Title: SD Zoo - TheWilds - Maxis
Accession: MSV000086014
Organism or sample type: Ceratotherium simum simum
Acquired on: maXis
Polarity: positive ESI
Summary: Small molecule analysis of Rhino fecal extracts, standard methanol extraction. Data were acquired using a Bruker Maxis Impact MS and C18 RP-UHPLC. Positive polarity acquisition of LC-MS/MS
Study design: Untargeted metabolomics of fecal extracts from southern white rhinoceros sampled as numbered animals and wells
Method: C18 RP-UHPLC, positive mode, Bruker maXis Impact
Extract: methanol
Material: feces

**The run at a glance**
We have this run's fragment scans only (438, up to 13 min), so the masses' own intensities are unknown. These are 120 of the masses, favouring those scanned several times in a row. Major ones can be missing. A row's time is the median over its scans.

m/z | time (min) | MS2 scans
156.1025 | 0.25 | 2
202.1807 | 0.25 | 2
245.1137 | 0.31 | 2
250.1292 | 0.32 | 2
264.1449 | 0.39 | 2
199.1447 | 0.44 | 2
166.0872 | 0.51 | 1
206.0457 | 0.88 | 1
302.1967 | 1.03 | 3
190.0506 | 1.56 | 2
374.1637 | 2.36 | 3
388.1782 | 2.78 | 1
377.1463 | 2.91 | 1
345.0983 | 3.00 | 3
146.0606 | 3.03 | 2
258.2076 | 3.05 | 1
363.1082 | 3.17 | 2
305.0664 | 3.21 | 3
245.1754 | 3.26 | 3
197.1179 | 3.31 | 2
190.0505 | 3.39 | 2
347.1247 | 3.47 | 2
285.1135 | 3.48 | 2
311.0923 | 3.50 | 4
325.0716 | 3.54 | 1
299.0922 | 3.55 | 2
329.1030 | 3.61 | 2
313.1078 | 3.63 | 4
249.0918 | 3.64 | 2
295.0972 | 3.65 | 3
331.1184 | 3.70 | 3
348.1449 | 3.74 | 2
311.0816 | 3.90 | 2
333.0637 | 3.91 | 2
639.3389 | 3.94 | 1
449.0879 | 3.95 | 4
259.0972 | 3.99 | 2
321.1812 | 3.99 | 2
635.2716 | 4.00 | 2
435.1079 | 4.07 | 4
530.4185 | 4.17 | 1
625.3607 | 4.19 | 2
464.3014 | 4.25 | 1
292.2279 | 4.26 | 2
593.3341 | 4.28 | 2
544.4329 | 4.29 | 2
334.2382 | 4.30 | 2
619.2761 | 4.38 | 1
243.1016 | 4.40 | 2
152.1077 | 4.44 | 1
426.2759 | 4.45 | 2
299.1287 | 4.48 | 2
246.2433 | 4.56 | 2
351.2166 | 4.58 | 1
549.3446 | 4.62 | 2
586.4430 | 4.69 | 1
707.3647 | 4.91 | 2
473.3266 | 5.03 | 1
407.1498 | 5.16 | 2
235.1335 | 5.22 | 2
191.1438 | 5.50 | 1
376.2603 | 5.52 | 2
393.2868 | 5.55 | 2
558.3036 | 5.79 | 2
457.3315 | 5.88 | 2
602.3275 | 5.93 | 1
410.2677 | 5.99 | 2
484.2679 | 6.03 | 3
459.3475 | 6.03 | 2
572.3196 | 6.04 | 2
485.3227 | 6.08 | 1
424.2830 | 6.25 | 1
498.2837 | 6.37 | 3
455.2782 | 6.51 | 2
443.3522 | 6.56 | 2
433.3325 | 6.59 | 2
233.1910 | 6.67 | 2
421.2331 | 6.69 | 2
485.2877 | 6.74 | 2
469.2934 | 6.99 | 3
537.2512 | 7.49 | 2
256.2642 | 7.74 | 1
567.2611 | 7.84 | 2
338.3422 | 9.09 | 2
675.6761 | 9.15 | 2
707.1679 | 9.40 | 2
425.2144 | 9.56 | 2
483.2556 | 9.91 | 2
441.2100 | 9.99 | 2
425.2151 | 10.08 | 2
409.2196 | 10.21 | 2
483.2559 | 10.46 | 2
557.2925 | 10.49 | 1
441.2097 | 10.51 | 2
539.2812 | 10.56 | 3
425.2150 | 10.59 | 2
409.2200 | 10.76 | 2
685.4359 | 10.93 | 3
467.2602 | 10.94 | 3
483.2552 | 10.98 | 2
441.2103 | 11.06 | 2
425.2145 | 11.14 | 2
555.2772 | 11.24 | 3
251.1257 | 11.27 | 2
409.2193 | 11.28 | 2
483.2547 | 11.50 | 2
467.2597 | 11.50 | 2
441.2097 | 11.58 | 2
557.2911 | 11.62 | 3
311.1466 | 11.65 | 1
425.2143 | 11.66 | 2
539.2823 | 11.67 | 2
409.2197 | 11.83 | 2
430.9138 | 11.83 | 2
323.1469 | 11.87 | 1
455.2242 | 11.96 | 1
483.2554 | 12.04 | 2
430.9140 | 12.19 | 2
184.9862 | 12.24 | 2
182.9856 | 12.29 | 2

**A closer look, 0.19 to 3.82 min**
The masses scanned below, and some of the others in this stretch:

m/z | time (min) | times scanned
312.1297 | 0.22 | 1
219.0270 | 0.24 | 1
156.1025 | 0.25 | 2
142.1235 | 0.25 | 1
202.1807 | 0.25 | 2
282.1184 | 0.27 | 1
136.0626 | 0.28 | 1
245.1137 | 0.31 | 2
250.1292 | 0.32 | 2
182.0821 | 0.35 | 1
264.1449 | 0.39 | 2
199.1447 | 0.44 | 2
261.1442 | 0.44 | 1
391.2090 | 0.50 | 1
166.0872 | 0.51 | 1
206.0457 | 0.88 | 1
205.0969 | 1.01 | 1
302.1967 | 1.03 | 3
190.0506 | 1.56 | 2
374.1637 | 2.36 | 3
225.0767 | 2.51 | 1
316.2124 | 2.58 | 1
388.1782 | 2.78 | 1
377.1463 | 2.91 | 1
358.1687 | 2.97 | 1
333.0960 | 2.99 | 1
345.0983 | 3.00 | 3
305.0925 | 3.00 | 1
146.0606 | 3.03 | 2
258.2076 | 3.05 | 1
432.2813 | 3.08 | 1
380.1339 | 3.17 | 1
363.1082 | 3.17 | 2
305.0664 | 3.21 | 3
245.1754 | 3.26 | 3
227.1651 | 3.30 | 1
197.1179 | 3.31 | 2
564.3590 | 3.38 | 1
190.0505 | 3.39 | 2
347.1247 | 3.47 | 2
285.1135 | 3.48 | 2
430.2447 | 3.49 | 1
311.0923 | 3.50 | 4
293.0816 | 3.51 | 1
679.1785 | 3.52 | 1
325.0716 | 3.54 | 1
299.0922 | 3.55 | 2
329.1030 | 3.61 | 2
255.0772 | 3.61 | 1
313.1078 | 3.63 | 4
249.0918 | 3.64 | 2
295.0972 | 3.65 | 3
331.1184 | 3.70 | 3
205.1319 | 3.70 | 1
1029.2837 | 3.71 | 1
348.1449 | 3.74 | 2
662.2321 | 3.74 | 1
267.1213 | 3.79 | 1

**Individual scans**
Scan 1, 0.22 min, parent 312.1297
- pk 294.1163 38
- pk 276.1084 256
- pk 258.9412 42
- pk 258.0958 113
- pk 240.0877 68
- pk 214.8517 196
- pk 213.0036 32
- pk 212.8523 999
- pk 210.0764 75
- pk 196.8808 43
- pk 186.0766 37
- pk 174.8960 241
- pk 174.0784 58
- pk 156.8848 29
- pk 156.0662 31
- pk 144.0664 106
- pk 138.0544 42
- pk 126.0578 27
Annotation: Precursor loses 2 H2O to 276.1084. Peaks explained: 276.1084 C11H18NO7+, 240.0877 C11H14NO5+, 210.0764 C10H12NO4+, 174.0784 C7H12NO4+, 144.0664 C6H10NO3+, 138.0544 C7H8NO2+. Ion formula probably C11H22NO9+. Much of the strong signal is not assigned to this ion.

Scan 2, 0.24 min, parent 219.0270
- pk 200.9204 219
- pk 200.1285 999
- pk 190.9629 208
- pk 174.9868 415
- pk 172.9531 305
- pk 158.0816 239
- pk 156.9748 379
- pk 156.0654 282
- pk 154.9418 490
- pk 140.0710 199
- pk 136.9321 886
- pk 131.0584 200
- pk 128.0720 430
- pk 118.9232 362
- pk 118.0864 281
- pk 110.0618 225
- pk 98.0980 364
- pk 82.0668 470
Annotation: Reads as inorganic or metal-containing ion. This scan alone may not settle the call. Estimated probability 0.78.

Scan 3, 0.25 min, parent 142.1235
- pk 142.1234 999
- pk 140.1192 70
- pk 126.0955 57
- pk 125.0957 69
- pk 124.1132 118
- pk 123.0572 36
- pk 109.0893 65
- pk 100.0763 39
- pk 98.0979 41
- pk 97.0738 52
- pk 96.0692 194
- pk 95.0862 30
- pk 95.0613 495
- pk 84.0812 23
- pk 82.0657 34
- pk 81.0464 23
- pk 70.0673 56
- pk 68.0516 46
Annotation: Precursor loses H2O to 124.1132. Fragment formulas: 125.0957 C8H13O+, 124.1132 C8H14N+, 100.0763 C5H10NO+, 98.0979 C6H12N+. C8H16NO+; most likely C8H15NO as [M+H]+. No structure assigned.

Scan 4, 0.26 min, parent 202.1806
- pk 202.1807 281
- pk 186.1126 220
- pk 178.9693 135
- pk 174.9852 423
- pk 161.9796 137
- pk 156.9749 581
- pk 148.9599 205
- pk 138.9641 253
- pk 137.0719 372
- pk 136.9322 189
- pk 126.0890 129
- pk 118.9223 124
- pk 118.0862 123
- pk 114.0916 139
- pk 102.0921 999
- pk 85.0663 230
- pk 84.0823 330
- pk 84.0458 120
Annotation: Fragment formulas: 102.0921 C5H12NO+, 85.0663 C5H9O+, 84.0823 C5H10N+. C11H24NO2+; most likely C11H23NO2 as [M+H]+. No structure assigned. Much of the strong signal is not assigned to this ion.

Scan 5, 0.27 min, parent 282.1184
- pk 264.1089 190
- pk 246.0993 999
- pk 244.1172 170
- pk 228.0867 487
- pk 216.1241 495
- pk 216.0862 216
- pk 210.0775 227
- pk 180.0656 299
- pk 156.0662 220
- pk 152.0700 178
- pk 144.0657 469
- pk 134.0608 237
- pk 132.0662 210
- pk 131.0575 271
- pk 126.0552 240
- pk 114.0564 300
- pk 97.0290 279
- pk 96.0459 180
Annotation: Precursor loses H2O to 264.1089, 2 H2O to 246.0993, 3 H2O to 228.0867. Assigned ions: 246.0993 C10H16NO6+, 228.0867 C10H14NO5+, 144.0657 C6H10NO3+, 114.0564 C5H8NO2+. Ion formula probably C10H20NO8+. Estimated probability 0.88.

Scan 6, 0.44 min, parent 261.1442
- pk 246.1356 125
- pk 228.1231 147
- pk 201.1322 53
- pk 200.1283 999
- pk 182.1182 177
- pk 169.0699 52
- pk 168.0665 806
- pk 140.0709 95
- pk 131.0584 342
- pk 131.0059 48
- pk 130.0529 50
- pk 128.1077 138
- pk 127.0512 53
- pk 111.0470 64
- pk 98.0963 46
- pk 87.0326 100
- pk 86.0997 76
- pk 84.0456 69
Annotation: Ion formula probably C11H21N2O5+. Estimated probability 0.86.

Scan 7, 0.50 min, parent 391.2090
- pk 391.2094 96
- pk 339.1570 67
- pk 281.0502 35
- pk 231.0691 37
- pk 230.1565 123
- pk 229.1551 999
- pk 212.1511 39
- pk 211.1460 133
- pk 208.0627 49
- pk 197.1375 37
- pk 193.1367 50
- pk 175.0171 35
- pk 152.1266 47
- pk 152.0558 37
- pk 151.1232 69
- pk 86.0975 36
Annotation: Precursor loses C6H10O5 to 229.1551, C6H12O6 to 211.1460.

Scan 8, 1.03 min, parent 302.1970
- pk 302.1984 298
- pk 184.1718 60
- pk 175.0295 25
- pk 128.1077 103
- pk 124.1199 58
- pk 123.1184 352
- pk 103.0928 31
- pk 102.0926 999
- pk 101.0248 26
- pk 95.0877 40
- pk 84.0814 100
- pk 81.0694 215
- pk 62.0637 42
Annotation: Fragment formulas: 123.1184 C9H15+, 102.0926 C5H12NO+. Tentatively CC1(C)CC(OC(=O)CCC(=O)O)CC(C)(C)N1CCO (C15H27NO5, [M+H]+). Estimated probability 0.65.
Possible structures for C15H27NO5 [M+H]+ (probability):
  CC1(C)CC(OC(=O)CCC(=O)O)CC(C)(C)N1CCO: 0.65
  CC1(C)CC(O)CC(C)(C)N1CCOC(=O)CCC(=O)O: 0.05
  CCON1C(C)(C)CC(OC(=O)CCC(=O)O)CC1(C)C: 0.04
  CC(O)N1C(C)(C)CC(OC(=O)CCC(=O)O)CC1(C)C: 0.03
  something else: 0.23

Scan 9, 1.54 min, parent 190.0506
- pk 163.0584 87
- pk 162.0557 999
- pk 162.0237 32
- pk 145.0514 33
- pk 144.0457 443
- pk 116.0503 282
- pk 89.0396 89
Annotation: Precursor loses CO to 162.0557, CH2O2 to 144.0457, C2H2O3 to 116.0503. Fragment formulas: 162.0557 C9H8NO2+, 144.0457 C9H6NO+, 116.0503 C8H6N+, 89.0396 C7H5+. Tentatively Kynurenic acid, O=C(O)c1cc(=O)c2ccccc2[nH]1 or a related isomer (C10H7NO3, [M+H]+). Estimated probability 0.53.
Possible structures for C10H7NO3 [M+H]+ (probability):
  Kynurenic acid, O=C(O)c1cc(=O)c2ccccc2[nH]1: 0.46
  8-hydroxy-2-quinolinecarboxylic acid, O=C(O)c1ccc2cccc(O)c2n1: 0.05
  something else: 0.49

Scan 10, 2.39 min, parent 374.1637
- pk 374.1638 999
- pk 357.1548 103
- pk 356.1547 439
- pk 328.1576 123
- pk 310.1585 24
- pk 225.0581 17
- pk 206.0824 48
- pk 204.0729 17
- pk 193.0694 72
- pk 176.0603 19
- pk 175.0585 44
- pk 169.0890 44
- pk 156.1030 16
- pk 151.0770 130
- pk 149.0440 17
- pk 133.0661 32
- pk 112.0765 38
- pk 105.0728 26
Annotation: Precursor loses H2O to 356.1547, CH2O2 to 328.1576. Assigned ions: 356.1547 C17H26NO5S+, 328.1576 C16H26NO4S+, 151.0770 C9H11O2+. C17H28NO6S+; most likely C17H27NO6S as [M+H]+. No structure assigned. Estimated probability 0.71.

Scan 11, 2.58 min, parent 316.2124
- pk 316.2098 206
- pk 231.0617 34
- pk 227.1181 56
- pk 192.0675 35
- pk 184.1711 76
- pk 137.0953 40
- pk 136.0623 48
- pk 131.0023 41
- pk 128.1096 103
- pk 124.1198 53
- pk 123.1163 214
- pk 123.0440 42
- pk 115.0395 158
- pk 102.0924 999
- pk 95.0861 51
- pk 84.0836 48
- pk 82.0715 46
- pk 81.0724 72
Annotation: Fragments: 184.1711 C11H22NO+, 123.1163 C9H15+, 115.0395 C5H7O3+, 102.0924 C5H12NO+. C16H30NO5+; most likely C16H29NO5 as [M+H]+. No structure assigned. Estimated probability 0.88.
Possible structures for C16H29NO5 [M+H]+ (probability):
  COC(=O)CCC(=O)OCCN1C(C)(C)CC(O)CC1(C)C: 0.11
  CC1(C)CC(OC(=O)CCCC(=O)O)CC(C)(C)N1CCO (in silico): 0.03
  COC(=O)CCC(=O)OC1CC(C)(C)N(CCO)C(C)(C)C1 (in silico): 0.03
  something else: 0.83

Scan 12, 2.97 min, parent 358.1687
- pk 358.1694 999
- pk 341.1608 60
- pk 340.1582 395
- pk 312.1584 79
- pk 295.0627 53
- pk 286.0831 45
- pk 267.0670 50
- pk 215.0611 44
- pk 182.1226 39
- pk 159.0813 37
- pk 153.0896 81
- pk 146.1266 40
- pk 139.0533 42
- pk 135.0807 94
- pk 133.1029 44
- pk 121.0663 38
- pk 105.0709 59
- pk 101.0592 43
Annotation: Precursor loses H2O to 340.1582. C18H21FN5O2+; most likely C18H20FN5O2 as [M+H]+. No structure assigned. This scan alone may not settle the call. Estimated probability 0.72.

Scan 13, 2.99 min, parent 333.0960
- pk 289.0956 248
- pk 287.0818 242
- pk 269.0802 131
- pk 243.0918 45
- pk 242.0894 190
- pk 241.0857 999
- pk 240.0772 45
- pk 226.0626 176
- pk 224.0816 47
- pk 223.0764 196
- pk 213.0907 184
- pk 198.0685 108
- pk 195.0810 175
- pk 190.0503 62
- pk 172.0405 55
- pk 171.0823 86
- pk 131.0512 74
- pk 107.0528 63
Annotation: Reads as metal adduct ion. Estimated probability 0.54.

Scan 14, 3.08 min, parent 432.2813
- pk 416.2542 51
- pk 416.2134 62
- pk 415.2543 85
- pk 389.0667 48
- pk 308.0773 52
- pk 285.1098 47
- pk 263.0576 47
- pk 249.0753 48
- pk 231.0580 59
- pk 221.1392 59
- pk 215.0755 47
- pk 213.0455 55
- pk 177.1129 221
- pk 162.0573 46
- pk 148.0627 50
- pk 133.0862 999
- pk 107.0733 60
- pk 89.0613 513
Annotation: Assigned ions: 415.2543 C18H39O10+, 177.1129 C8H17O4+, 133.0862 C6H13O3+, 89.0613 C4H9O2+. Likely Nonaethylene glycol, OCCOCCOCCOCCOCCOCCOCCOCCOCCO (C18H38O10, [M+NH4]+). Estimated probability 0.84.
Possible structures for C18H38O10 [M+NH4]+ (probability):
  Nonaethylene glycol, OCCOCCOCCOCCOCCOCCOCCOCCOCCO: 0.84
  something else: 0.16

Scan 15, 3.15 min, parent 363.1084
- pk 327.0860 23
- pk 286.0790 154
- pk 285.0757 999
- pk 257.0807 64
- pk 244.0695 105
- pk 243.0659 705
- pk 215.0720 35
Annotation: Fragment formulas: 285.0757 C16H13O5+, 257.0807 C15H13O4+, 243.0659 C14H11O4+. C18H19O8+; most likely C18H18O8 as [M+H]+. No structure assigned. Estimated probability 0.86.

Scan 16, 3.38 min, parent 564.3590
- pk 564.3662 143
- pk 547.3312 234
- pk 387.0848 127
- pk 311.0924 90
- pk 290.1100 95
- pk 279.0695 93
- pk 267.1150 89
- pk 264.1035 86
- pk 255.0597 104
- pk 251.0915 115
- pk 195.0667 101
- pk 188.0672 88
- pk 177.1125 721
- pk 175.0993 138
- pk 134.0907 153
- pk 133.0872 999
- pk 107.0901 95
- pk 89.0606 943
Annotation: Precursor loses NH3 to 547.3312. Assigned product ions: 133.0872 C6H13O3+, 89.0606 C4H9O2+. Likely dodecaethylene glycol, OCCOCCOCCOCCOCCOCCOCCOCCOCCOCCOCCOCCO (C24H50O13, [M+NH4]+). Estimated probability 0.89.
Possible structures for C24H50O13 [M+NH4]+ (probability):
  dodecaethylene glycol, OCCOCCOCCOCCOCCOCCOCCOCCOCCOCCOCCOCCO: 0.89
  something else: 0.11

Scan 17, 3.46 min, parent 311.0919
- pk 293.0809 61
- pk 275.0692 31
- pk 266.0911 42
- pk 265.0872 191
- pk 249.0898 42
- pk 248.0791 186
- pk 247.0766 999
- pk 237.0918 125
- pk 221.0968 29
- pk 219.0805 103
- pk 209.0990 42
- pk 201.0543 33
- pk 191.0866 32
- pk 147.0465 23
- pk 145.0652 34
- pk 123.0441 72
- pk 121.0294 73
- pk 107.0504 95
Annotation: Precursor loses CH2O2 to 265.0872, CH2O2 + H2O to 247.0766, C2H2O3 to 237.0918. Fragment formulas: 265.0872 C17H13O3+, 247.0766 C17H11O2+, 237.0918 C16H13O2+, 219.0805 C16H11O+. C18H15O5+; most likely C18H14O5 as [M+H]+. No structure assigned. Estimated probability 0.87.

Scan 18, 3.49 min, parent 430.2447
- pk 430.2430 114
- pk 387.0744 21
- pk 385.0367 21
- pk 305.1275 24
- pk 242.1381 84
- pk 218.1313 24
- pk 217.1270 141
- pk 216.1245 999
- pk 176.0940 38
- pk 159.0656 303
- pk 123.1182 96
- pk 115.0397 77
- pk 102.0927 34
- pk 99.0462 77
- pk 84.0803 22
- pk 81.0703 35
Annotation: Assigned product ions: 242.1381 C12H20NO4+, 216.1245 C10H18NO4+, 159.0656 C7H11O4+, 123.1182 C9H15+, 115.0397 C5H7O3+. Likely COC(=O)CCC(=O)OCCN1C(C)(C)CC(OC(=O)CCC(=O)OC)CC1(C)C (C21H35NO8, [M+H]+). Estimated probability 0.77. Class: Carboxylic acids and derivatives.
Possible structures for C21H35NO8 [M+H]+ (probability):
  COC(=O)CCC(=O)OCCN1C(C)(C)CC(OC(=O)CCC(=O)OC)CC1(C)C: 0.77
  something else: 0.23

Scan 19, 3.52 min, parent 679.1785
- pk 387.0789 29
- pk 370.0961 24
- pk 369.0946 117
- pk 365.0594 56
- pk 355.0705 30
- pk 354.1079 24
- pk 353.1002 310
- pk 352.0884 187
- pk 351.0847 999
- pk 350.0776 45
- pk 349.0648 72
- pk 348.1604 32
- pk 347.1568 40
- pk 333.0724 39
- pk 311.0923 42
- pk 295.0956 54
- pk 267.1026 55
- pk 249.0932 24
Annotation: Ion formula probably C36H32NaO12+. Estimated probability 0.58.

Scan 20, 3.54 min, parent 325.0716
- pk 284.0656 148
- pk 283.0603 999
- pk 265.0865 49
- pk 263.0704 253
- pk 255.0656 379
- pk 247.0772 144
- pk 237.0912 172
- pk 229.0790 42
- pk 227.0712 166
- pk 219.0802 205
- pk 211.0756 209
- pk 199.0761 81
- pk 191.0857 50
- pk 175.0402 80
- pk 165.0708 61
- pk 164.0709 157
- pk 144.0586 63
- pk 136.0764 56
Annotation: Precursor loses C2H2O to 283.0603. Fragments: 283.0603 C16H11O5+, 255.0656 C15H11O4+. C18H13O6+; most likely C18H12O6 as [M+H]+. No structure assigned. Estimated probability 0.76.

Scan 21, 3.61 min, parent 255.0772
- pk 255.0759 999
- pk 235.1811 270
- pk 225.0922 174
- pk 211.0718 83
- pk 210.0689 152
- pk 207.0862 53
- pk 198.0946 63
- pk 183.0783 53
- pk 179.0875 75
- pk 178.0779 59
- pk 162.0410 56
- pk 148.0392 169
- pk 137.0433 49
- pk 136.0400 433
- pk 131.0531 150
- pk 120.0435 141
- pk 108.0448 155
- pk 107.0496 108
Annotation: Assigned product ions: 148.0392 C8H6NO2+, 136.0400 C7H6NO2+, 108.0448 C6H6NO+, 107.0496 C7H7O+. C14H11N2O3+; most likely C14H10N2O3 as [M+H]+. No structure assigned.

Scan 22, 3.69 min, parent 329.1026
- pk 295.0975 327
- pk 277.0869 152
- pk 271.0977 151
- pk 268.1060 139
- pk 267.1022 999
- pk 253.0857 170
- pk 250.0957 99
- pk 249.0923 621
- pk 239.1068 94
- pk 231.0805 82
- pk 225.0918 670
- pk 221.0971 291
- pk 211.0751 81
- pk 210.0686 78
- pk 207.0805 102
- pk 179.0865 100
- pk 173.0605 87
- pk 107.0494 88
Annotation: Assigned product ions: 267.1022 C17H15O3+, 225.0918 C15H13O2+. C18H17O6+; most likely C18H16O6 as [M+H]+. No structure assigned. Estimated probability 0.79.

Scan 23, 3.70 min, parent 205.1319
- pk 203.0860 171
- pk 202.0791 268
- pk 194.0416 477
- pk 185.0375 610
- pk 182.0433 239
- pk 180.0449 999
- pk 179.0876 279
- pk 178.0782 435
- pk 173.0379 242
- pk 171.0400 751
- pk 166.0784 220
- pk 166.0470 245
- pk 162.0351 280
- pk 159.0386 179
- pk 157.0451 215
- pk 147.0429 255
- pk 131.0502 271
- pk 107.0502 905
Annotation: Ion formula probably C10H18N2NaO+. This ion alone may not settle the call. Much of the strong signal is not assigned to this ion.

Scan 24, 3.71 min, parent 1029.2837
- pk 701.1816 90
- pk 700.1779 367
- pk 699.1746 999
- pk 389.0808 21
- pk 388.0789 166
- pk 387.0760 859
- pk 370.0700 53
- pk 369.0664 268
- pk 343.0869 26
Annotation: Ion formula probably C46H54NaO25+. This ion alone may not settle the call. Estimated probability 0.63.

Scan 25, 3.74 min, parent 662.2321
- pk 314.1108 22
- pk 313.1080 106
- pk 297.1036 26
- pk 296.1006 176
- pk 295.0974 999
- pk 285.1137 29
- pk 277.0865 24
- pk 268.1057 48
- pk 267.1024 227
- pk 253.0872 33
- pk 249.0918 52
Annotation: Tentative formulas, best first: C28H40NO17+, score 0.47.

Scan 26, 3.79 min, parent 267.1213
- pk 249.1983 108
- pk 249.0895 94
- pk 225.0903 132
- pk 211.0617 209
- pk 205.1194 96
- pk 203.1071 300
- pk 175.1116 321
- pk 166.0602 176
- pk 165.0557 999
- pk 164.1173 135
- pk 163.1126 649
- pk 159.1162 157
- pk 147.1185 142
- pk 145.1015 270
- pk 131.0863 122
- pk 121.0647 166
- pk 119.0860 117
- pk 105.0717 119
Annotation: Precursor loses CH2O2 + H2O to 203.1071, C6H10O4 to 121.0647. Ion formula probably C12H20NaO5+. This spectrum alone may not be enough to confirm it. Estimated probability 0.64.

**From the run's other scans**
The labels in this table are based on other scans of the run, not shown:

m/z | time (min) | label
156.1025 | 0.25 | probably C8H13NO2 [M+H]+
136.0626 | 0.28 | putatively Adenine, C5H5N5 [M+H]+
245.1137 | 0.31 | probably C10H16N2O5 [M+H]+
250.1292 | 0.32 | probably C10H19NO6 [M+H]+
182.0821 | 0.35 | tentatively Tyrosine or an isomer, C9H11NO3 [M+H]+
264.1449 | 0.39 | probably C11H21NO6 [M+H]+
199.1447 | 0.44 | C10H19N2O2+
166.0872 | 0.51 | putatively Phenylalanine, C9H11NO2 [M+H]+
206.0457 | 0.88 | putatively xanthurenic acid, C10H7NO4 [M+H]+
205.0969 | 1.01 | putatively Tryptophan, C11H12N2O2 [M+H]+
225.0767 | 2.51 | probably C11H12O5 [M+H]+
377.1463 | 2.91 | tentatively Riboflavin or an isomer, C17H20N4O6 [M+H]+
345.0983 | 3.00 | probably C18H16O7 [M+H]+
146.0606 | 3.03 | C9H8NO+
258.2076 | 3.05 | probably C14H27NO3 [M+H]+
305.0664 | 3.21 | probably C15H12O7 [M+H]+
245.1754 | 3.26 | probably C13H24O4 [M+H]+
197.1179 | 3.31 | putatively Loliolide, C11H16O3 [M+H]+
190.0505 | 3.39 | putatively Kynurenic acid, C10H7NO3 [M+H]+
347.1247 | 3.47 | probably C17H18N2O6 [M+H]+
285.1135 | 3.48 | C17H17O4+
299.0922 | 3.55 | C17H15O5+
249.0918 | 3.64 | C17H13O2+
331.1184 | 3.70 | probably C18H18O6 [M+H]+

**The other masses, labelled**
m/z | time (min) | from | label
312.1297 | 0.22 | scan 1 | tentatively C11H22NO9+ (the spectrum may be mixed)
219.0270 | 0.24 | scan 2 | probably an inorganic or metal-containing ion
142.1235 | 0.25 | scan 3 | probably C8H15NO [M+H]+
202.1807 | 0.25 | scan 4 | probably C11H23NO2 [M+H]+ (the spectrum may be mixed)
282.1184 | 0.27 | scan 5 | tentatively C10H20NO8+
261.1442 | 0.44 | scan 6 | tentatively C11H21N2O5+
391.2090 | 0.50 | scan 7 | unknown
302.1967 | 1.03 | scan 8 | tentatively CC1(C)CC(OC(=O)CCC(=O)O)CC(C)(C)N1CCO, C15H27NO5 [M+H]+, usually a lab contaminant
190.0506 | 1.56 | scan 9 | tentatively Kynurenic acid or an isomer, C10H7NO3 [M+H]+
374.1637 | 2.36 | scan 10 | probably C17H27NO6S [M+H]+
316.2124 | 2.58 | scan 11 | probably C16H29NO5 [M+H]+
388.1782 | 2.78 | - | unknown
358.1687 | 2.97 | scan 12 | probably C18H20FN5O2 [M+H]+
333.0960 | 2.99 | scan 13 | probably a metal adduct ion
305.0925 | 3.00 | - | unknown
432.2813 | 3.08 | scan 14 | likely Nonaethylene glycol, C18H38O10 [M+NH4]+, usually a lab contaminant
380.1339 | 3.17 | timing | probably [M+NH4]+ of the molecule that gives 363.1082 (C18H18O8)
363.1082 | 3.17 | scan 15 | probably C18H18O8 [M+H]+
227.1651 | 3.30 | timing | probably [M+H-H2O]+ of the molecule that gives 245.1754 (C13H24O4)
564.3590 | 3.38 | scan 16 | likely dodecaethylene glycol, C24H50O13 [M+NH4]+, usually a lab contaminant
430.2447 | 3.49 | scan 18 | likely COC(=O)CCC(=O)OCCN1C(C)(C)CC(OC(=O)CCC(=O)OC)CC1(C)C, C21H35NO8 [M+H]+, usually a lab contaminant
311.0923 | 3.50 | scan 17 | probably C18H14O5 [M+H]+
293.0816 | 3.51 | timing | probably [M+H-H2O]+ of the molecule that gives 311.0923 (C18H14O5)
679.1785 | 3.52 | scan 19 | tentatively C36H32NaO12+
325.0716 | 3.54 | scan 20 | probably C18H12O6 [M+H]+
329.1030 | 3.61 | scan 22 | probably C18H16O6 [M+H]+
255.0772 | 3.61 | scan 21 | probably C14H10N2O3 [M+H]+
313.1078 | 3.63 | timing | probably [M+H-H2O]+ of the molecule that gives 331.1184 (C18H18O6)
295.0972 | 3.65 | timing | probably [M+H-2H2O]+ of the molecule that gives 331.1184 (C18H18O6)
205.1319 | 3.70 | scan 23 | tentatively C10H18N2NaO+ (the spectrum may be mixed)
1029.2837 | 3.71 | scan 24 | tentatively C46H54NaO25+
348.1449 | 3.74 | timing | probably [M+NH4]+ of the molecule that gives 331.1184 (C18H18O6)
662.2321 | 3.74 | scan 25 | unknown
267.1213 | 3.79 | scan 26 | tentatively C12H20NaO5+

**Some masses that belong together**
- At 3.17 min, 2 masses probably come from one molecule, C18H18O8: 363.1082 [M+H]+ and 380.1339 [M+NH4]+.
- At 3.26 min, 2 masses probably come from one molecule, C13H24O4: 245.1754 [M+H]+ and 227.1651 [M+H-H2O]+.
- At 3.50 min, 2 masses probably come from one molecule, C18H14O5: 311.0923 [M+H]+ and 293.0816 [M+H-H2O]+.
- At 3.70 min, 4 masses probably come from one molecule, C18H18O6: 331.1184 [M+H]+, 348.1449 [M+NH4]+, 313.1078 [M+H-H2O]+ and 295.0972 [M+H-2H2O]+.